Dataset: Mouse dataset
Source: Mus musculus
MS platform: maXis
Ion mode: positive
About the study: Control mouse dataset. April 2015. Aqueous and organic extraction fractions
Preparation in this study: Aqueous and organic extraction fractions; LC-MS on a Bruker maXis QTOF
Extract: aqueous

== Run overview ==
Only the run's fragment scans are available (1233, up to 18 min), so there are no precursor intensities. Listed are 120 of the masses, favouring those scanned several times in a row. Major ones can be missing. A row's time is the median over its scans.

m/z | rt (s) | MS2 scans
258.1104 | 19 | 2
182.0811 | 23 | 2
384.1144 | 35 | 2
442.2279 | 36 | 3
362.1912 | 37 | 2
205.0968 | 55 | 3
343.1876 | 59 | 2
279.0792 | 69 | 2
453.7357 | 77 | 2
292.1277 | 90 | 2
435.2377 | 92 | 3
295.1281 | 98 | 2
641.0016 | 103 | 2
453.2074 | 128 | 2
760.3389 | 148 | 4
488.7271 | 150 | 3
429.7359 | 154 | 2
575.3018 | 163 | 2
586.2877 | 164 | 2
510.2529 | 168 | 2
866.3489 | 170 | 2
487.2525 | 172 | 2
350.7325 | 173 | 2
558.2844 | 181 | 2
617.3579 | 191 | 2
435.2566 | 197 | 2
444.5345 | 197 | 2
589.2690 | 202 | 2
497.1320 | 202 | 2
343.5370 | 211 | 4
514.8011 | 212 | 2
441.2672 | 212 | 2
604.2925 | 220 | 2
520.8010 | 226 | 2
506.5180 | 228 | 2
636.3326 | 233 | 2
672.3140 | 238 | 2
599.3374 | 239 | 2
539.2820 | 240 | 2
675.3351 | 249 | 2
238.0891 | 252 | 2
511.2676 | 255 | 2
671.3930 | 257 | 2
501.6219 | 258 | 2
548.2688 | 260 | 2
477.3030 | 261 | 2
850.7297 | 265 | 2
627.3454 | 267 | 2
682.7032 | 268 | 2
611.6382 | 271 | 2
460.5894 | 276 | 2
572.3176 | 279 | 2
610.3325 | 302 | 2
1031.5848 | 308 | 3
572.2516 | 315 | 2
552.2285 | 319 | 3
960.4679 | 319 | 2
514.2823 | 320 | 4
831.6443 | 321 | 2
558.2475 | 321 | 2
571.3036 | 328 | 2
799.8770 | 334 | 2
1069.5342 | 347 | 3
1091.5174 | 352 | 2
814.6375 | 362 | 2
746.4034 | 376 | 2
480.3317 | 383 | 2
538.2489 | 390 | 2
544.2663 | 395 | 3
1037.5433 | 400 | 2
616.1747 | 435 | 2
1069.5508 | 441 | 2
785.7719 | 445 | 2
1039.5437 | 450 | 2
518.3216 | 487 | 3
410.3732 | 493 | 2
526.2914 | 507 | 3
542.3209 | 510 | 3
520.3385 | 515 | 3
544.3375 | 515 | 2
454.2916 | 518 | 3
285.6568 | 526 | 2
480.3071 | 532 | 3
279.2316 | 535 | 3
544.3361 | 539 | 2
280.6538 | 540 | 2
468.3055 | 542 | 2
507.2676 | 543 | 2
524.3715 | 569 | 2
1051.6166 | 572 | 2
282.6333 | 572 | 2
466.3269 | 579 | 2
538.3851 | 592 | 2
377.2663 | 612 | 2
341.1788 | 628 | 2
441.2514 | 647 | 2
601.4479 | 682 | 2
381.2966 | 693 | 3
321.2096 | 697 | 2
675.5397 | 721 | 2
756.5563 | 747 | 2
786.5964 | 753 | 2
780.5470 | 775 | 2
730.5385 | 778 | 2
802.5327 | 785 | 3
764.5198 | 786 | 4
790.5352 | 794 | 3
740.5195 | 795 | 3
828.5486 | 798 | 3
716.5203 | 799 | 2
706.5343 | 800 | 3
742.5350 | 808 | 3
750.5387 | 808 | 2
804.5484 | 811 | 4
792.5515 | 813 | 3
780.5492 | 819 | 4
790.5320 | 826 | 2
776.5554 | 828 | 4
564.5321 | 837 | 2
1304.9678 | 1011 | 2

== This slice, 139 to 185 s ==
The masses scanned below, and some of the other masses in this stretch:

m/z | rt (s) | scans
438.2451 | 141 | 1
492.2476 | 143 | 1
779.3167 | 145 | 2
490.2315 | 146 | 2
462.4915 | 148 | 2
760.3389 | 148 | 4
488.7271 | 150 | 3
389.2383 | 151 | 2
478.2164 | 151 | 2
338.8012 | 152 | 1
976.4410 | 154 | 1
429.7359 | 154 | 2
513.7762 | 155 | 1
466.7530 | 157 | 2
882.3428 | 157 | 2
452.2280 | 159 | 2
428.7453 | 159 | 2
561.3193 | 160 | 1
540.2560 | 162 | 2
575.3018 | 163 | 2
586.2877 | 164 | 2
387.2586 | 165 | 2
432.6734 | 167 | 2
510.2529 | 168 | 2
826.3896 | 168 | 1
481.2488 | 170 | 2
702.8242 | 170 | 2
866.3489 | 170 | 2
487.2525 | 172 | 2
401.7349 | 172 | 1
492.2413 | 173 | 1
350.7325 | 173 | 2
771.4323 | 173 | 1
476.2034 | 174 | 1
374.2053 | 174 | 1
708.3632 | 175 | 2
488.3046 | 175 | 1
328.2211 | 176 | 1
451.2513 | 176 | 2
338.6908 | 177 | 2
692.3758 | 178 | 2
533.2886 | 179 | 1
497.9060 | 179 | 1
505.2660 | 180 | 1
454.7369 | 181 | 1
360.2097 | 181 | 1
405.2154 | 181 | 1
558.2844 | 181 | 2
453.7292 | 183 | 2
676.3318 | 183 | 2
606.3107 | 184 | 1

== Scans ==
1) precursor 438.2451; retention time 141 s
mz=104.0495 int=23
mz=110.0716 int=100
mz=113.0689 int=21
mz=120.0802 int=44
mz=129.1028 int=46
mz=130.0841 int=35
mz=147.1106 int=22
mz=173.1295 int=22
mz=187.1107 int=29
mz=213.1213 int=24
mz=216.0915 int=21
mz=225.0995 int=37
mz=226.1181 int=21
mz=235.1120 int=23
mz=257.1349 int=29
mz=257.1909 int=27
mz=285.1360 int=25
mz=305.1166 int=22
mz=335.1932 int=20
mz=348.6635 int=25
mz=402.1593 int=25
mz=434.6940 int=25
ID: By mass alone: 147.1106 C6H15N2O2+, 104.0495 C7H6N+. Formula: undetermined. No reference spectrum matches.

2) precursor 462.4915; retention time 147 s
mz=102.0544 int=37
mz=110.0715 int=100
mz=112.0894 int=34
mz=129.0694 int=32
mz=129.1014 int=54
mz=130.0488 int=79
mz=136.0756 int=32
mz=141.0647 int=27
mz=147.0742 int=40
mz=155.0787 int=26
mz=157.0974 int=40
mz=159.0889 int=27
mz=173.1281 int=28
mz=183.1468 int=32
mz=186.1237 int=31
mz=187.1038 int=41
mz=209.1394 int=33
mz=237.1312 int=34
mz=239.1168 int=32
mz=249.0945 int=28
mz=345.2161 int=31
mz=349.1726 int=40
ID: By mass alone: 147.0742 C5H11N2O3+, 102.0544 C4H8NO2+. Formula: undetermined. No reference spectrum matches.

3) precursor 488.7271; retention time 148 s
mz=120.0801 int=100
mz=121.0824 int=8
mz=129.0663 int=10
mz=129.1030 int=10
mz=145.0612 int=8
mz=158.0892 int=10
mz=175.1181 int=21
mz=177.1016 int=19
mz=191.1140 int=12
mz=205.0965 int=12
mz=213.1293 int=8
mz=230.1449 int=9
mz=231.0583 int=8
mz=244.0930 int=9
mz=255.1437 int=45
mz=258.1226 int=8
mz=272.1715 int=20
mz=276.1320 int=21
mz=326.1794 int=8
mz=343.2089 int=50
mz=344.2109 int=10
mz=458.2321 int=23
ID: Formula: undetermined. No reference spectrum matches.

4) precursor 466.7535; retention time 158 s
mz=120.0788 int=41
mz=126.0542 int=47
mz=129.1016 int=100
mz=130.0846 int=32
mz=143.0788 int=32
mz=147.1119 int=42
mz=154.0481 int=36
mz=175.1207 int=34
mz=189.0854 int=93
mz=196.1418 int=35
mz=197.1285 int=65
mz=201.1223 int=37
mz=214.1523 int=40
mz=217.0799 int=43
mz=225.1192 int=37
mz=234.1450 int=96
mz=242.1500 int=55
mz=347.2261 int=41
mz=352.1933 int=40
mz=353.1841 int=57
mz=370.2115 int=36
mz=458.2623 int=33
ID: Formula: undetermined. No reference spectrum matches.

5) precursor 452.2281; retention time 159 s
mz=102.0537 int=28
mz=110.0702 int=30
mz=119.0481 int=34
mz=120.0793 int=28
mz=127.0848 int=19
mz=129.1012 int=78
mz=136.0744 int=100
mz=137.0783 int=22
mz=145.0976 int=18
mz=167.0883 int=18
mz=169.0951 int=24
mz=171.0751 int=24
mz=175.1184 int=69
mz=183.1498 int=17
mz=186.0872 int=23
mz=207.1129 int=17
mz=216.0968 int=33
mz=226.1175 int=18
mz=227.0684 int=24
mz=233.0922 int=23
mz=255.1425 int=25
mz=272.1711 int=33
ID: By mass alone: 102.0537 C4H8NO2+. Formula: undetermined. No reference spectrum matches.

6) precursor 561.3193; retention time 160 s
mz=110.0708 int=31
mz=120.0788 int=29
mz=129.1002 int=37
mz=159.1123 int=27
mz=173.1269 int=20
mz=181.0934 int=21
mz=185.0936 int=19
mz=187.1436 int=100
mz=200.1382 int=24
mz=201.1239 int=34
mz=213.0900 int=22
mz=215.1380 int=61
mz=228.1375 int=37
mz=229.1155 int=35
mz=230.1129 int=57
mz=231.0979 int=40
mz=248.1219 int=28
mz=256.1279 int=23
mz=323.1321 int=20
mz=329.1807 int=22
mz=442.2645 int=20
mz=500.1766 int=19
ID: Formula: undetermined. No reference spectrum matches.

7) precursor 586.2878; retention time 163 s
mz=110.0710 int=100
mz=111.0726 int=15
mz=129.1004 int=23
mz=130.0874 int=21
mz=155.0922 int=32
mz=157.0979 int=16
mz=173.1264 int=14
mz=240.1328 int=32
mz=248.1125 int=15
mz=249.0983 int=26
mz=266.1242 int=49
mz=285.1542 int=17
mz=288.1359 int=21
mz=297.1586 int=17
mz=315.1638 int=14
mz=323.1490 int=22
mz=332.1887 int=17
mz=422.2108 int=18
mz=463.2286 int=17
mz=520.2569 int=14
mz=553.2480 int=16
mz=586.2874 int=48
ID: Tentative composition C26H41N7NaO7+. Another ion of the same compound would help confirm this. Estimated probability 0.68.
Peaks:
  110.0710 C5H8N3+
  130.0874 C6H12NO2+
  155.0922 C6H11N4O+
  586.2874 precursor

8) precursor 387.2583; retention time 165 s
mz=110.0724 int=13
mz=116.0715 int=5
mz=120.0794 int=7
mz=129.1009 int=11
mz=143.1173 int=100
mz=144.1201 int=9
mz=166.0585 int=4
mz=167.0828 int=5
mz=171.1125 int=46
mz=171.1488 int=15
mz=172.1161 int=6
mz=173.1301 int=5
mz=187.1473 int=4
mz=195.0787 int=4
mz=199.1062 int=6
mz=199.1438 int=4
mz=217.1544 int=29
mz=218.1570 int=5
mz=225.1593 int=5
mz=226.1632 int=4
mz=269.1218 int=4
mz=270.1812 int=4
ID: Ion C18H35N4O5+, likely [M+H]+ of C18H34N4O5; structure open. Estimated probability 0.95. Likely class: Polypeptides.
Peaks:
  116.0715 C5H10NO2+
  143.1173 C7H15N2O+
  171.1125 C8H15N2O2+
  171.1488 C9H19N2O+
  173.1301 C13H17+
  187.1473 C14H19+
  195.0787 C14H11O+
  199.1062 C9H15N2O3+
  199.1438 C10H19N2O2+
  217.1544 C10H21N2O3+
  225.1593 C12H21N2O2+
  270.1812 C13H24N3O3+
Chance of each structure for C18H34N4O5 [M+H]+:
  CC(N)C(=O)NC(C(=O)NC(C(=O)NC(C(=O)O)C(C)C)C(C)C)C(C)C (in silico): 16%
  other: 84%

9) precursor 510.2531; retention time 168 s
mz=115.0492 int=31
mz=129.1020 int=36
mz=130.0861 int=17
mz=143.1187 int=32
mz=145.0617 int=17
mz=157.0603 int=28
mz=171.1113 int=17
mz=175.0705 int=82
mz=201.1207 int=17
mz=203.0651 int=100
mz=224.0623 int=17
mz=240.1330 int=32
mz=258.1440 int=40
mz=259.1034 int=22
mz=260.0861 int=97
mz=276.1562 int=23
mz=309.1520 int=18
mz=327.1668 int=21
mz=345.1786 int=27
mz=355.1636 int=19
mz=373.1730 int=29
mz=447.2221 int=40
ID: Formula: undetermined. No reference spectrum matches.

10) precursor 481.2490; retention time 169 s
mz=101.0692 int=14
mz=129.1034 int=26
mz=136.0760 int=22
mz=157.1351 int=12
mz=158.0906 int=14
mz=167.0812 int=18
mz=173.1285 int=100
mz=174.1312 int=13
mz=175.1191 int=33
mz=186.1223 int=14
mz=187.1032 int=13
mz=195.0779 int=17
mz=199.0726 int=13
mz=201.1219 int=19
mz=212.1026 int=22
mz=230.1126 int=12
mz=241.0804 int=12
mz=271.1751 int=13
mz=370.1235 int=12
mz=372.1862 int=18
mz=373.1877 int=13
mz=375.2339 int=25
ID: By mass alone: 101.0692 C4H9N2O+. Ranked ion formulas (unconfirmed): C19H37N4O10+, score 0.08. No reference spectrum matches.

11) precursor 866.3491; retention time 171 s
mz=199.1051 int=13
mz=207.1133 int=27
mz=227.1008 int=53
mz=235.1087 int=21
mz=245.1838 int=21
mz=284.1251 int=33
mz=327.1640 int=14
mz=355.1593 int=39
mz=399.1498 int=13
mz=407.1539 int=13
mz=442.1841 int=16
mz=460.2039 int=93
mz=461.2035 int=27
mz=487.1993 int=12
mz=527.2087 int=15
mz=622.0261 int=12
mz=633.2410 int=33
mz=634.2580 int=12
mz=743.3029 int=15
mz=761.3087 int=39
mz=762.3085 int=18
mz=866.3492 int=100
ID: Tentative composition C36H52N9O16+. Estimated probability 0.65.
Peaks:
  207.1133 C11H15N2O2+
  866.3492 precursor

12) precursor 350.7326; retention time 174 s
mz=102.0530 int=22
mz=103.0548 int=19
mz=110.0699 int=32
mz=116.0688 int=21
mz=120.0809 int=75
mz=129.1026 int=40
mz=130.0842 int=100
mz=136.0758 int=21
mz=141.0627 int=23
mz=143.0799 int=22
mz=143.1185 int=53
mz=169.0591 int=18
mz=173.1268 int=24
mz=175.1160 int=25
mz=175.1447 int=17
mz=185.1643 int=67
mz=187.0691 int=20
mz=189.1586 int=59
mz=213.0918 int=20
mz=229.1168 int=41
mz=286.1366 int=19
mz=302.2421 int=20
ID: By mass alone: 116.0688 C5H10NO2+, 102.0530 C4H8NO2+. Formula: undetermined. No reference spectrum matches.

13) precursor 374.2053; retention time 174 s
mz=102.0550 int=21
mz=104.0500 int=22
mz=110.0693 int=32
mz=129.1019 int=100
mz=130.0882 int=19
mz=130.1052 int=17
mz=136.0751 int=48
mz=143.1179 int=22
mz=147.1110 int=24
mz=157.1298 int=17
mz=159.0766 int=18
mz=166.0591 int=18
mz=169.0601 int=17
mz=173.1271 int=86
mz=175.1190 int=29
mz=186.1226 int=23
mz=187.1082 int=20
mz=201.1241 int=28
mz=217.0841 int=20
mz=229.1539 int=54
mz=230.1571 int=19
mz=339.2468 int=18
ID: By mass alone: 102.0550 C4H8NO2+. Ranked ion formulas (unconfirmed): C20H28N3O4+, score 0.22. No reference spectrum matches.

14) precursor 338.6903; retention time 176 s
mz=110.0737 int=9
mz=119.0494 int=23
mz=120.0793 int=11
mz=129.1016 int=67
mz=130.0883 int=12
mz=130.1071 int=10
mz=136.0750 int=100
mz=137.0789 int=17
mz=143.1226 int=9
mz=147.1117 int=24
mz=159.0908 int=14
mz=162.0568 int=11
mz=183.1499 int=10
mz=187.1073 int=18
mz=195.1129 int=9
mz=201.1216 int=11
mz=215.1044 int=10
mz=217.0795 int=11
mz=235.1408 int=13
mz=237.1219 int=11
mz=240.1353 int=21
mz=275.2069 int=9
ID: Formula: undetermined. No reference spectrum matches.

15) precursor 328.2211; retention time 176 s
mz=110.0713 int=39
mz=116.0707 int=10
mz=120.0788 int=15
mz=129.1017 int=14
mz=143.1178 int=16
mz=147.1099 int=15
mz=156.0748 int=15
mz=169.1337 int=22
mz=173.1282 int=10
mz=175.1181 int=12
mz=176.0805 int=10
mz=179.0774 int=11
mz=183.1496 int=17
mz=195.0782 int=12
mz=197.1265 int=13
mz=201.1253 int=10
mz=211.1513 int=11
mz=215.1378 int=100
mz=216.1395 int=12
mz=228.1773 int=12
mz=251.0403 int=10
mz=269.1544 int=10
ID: Tentative composition C16H30N3O4+. This scan alone may not settle the call. Estimated probability 0.74.
Peaks:
  110.0713 C5H8N3+
  116.0707 C5H10NO2+
  143.1178 C7H15N2O+
  156.0748 C6H10N3O2+
  169.1337 C9H17N2O+
  173.1282 C8H17N2O2+
  176.0805 C9H10N3O+
  183.1496 C10H19N2O+
  197.1265 C10H17N2O2+
  201.1253 C14H17O+
  215.1378 C10H19N2O3+
Chance of each structure for C16H29N3O4 [M+H]+:
  Ile-Pro-Val, CCC(C)C(N)C(=O)N1CCCC1C(=O)NC(C(=O)O)C(C)C: 22%
  Leu-Pro-Val, CC(C)CC(N)C(=O)N1CCCC1C(=O)NC(C(=O)O)C(C)C: 3%
  other: 75%

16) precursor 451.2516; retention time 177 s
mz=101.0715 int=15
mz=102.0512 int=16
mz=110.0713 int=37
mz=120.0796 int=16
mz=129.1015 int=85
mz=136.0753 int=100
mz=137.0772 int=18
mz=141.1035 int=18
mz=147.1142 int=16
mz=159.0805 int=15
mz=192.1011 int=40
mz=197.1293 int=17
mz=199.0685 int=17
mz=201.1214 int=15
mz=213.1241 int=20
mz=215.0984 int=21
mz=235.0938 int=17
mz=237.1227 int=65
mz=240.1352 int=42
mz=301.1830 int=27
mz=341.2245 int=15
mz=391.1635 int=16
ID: By mass alone: 141.1035 C7H13N2O+, 101.0715 C4H9N2O+. Formula: undetermined. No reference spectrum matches.

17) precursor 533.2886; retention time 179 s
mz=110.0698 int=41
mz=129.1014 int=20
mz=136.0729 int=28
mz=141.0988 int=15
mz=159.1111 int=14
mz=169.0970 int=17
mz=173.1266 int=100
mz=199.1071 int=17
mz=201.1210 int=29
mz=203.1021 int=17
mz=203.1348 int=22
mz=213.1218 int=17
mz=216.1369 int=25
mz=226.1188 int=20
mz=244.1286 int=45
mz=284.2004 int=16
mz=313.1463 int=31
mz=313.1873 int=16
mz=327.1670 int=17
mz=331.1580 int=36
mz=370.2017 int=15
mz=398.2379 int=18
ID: Ion C22H41N6O9+, likely [M+H]+ of C22H40N6O9; structure open. This scan alone may not settle the call. Estimated probability 0.70.
Peaks:
  110.0698 C5H8N3+
  159.1111 C7H15N2O2+
  169.0970 C8H13N2O2+
  173.1266 C8H17N2O2+
  199.1071 C9H15N2O3+
  213.1218 C10H17N2O3+
  216.1369 C14H18NO+
  226.1188 C10H16N3O3+
  244.1286 C10H18N3O4+
  284.2004 C19H26NO+
  370.2017 C15H32NO9+

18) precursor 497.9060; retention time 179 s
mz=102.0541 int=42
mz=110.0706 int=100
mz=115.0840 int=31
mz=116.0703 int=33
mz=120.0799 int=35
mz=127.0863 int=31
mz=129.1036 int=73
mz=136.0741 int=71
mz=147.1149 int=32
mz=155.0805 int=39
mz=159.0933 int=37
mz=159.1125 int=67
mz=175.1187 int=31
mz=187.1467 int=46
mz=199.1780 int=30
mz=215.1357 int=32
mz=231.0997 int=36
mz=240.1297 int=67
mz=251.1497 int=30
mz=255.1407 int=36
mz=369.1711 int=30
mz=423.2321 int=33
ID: By mass alone: 116.0703 C5H10NO2+, 102.0541 C4H8NO2+. Formula: undetermined. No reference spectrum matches.

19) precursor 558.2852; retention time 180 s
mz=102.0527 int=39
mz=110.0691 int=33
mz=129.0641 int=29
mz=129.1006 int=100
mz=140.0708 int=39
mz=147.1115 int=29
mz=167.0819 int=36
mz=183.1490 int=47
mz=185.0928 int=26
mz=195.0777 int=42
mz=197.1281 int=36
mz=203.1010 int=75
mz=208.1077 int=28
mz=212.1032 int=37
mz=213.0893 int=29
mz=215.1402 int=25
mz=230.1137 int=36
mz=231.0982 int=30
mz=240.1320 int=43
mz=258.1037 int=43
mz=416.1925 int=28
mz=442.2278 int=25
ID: By mass alone: 102.0527 C4H8NO2+. Formula: undetermined. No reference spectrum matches.

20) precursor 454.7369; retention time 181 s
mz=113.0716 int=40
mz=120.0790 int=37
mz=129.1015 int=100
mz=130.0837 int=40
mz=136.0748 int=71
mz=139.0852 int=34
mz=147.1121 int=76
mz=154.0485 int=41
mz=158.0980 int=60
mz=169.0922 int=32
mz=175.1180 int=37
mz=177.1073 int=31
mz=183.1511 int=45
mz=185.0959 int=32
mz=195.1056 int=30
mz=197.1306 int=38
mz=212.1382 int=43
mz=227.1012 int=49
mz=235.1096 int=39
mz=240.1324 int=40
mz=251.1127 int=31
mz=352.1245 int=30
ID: By mass alone: 113.0716 C5H9N2O+. Formula: undetermined. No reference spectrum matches.

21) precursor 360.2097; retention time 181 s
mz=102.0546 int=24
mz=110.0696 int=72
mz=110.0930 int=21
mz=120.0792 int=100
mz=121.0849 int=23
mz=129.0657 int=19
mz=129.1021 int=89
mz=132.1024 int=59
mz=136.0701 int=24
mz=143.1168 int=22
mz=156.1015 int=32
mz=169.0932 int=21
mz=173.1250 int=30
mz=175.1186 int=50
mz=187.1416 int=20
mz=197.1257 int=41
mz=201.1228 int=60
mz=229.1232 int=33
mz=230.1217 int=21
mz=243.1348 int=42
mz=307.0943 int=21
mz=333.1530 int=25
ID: Ion C16H30N3O6+, likely [M+H]+ of C16H29N3O6; structure open. This scan alone may not settle the call. Estimated probability 0.90.
Peaks:
  102.0546 C4H8NO2+
  110.0696 C5H8N3+
  129.0657 C5H9N2O2+
  132.1024 C6H14NO2+
  136.0701 C3H10N3O3+
  143.1168 C7H15N2O+
  156.1015 C8H14NO2+
  187.1416 C9H19N2O2+
  197.1257 C10H17N2O2+
  201.1228 C9H17N2O3+
  229.1232 C15H17O2+
  243.1348 C11H19N2O4+
Chance of each structure for C16H29N3O6 [M+H]+:
  Val-Glu-Leu, CC(C)CC(NC(=O)C(CCC(=O)O)NC(=O)C(N)C(C)C)C(=O)O: 5%
  Val-Glu-Ile, CCC(C)C(NC(=O)C(CCC(=O)O)NC(=O)C(N)C(C)C)C(=O)O: 5%
  Glu-Val-Leu, CC(C)CC(NC(=O)C(NC(=O)C(N)CCC(=O)O)C(C)C)C(=O)O: 4%
  Glu-Val-Ile, CCC(C)C(NC(=O)C(NC(=O)C(N)CCC(=O)O)C(C)C)C(=O)O: 4%
  other: 82%

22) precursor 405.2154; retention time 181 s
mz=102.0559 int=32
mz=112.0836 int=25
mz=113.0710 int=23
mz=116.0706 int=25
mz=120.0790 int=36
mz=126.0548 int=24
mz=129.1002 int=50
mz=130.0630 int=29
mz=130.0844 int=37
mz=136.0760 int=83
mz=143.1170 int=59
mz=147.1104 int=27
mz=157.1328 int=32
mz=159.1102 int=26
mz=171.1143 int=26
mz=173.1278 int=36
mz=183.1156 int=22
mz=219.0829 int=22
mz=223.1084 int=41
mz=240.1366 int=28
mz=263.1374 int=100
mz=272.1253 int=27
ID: By mass alone: 147.1104 C6H15N2O2+, 116.0706 C5H10NO2+, 113.0710 C5H9N2O+, 102.0559 C4H8NO2+. Ranked ion formulas (unconfirmed): C25H29N2O3+, score 0.38. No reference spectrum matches.

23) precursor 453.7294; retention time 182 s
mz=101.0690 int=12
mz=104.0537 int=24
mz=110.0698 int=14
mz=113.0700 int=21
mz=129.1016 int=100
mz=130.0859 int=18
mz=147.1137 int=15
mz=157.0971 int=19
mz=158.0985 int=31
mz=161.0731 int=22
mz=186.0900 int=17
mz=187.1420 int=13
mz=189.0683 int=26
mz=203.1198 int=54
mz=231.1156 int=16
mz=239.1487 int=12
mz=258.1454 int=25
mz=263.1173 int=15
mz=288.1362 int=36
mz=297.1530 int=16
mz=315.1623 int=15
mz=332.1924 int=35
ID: By mass alone: 101.0690 C4H9N2O+. Formula: undetermined. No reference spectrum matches.

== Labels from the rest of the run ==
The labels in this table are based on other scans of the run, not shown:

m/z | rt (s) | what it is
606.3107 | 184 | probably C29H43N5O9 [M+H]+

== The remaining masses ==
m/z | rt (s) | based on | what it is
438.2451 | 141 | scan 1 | not assigned
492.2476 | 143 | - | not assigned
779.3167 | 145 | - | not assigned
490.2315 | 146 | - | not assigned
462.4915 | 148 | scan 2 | not assigned
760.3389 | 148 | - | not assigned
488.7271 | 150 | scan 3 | not assigned
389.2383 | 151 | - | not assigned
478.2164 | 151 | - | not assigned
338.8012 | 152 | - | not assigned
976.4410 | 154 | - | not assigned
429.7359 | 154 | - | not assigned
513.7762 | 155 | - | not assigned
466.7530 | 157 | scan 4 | not assigned
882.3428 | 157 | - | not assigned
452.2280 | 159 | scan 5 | not assigned
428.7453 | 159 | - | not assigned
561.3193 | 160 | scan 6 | not assigned
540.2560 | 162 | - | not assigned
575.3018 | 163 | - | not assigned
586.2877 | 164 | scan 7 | tentatively C26H41N7NaO7+
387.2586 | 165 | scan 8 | probably C18H34N4O5 [M+H]+
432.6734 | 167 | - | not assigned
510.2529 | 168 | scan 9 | not assigned
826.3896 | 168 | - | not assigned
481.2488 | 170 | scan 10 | not assigned
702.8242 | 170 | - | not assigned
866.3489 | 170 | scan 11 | tentatively C36H52N9O16+
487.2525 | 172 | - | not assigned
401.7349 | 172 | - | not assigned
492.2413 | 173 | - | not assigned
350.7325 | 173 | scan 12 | not assigned
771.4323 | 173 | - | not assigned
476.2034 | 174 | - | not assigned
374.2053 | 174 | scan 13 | not assigned
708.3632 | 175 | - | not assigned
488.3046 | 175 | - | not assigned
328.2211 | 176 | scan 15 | tentatively C16H30N3O4+
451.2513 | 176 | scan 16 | not assigned
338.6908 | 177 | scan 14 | not assigned
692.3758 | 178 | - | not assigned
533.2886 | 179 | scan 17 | probably C22H40N6O9 [M+H]+
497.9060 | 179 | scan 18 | not assigned
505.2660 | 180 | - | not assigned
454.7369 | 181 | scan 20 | not assigned
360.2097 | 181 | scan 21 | probably C16H29N3O6 [M+H]+
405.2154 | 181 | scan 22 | not assigned
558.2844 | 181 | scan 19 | not assigned
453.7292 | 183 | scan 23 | not assigned
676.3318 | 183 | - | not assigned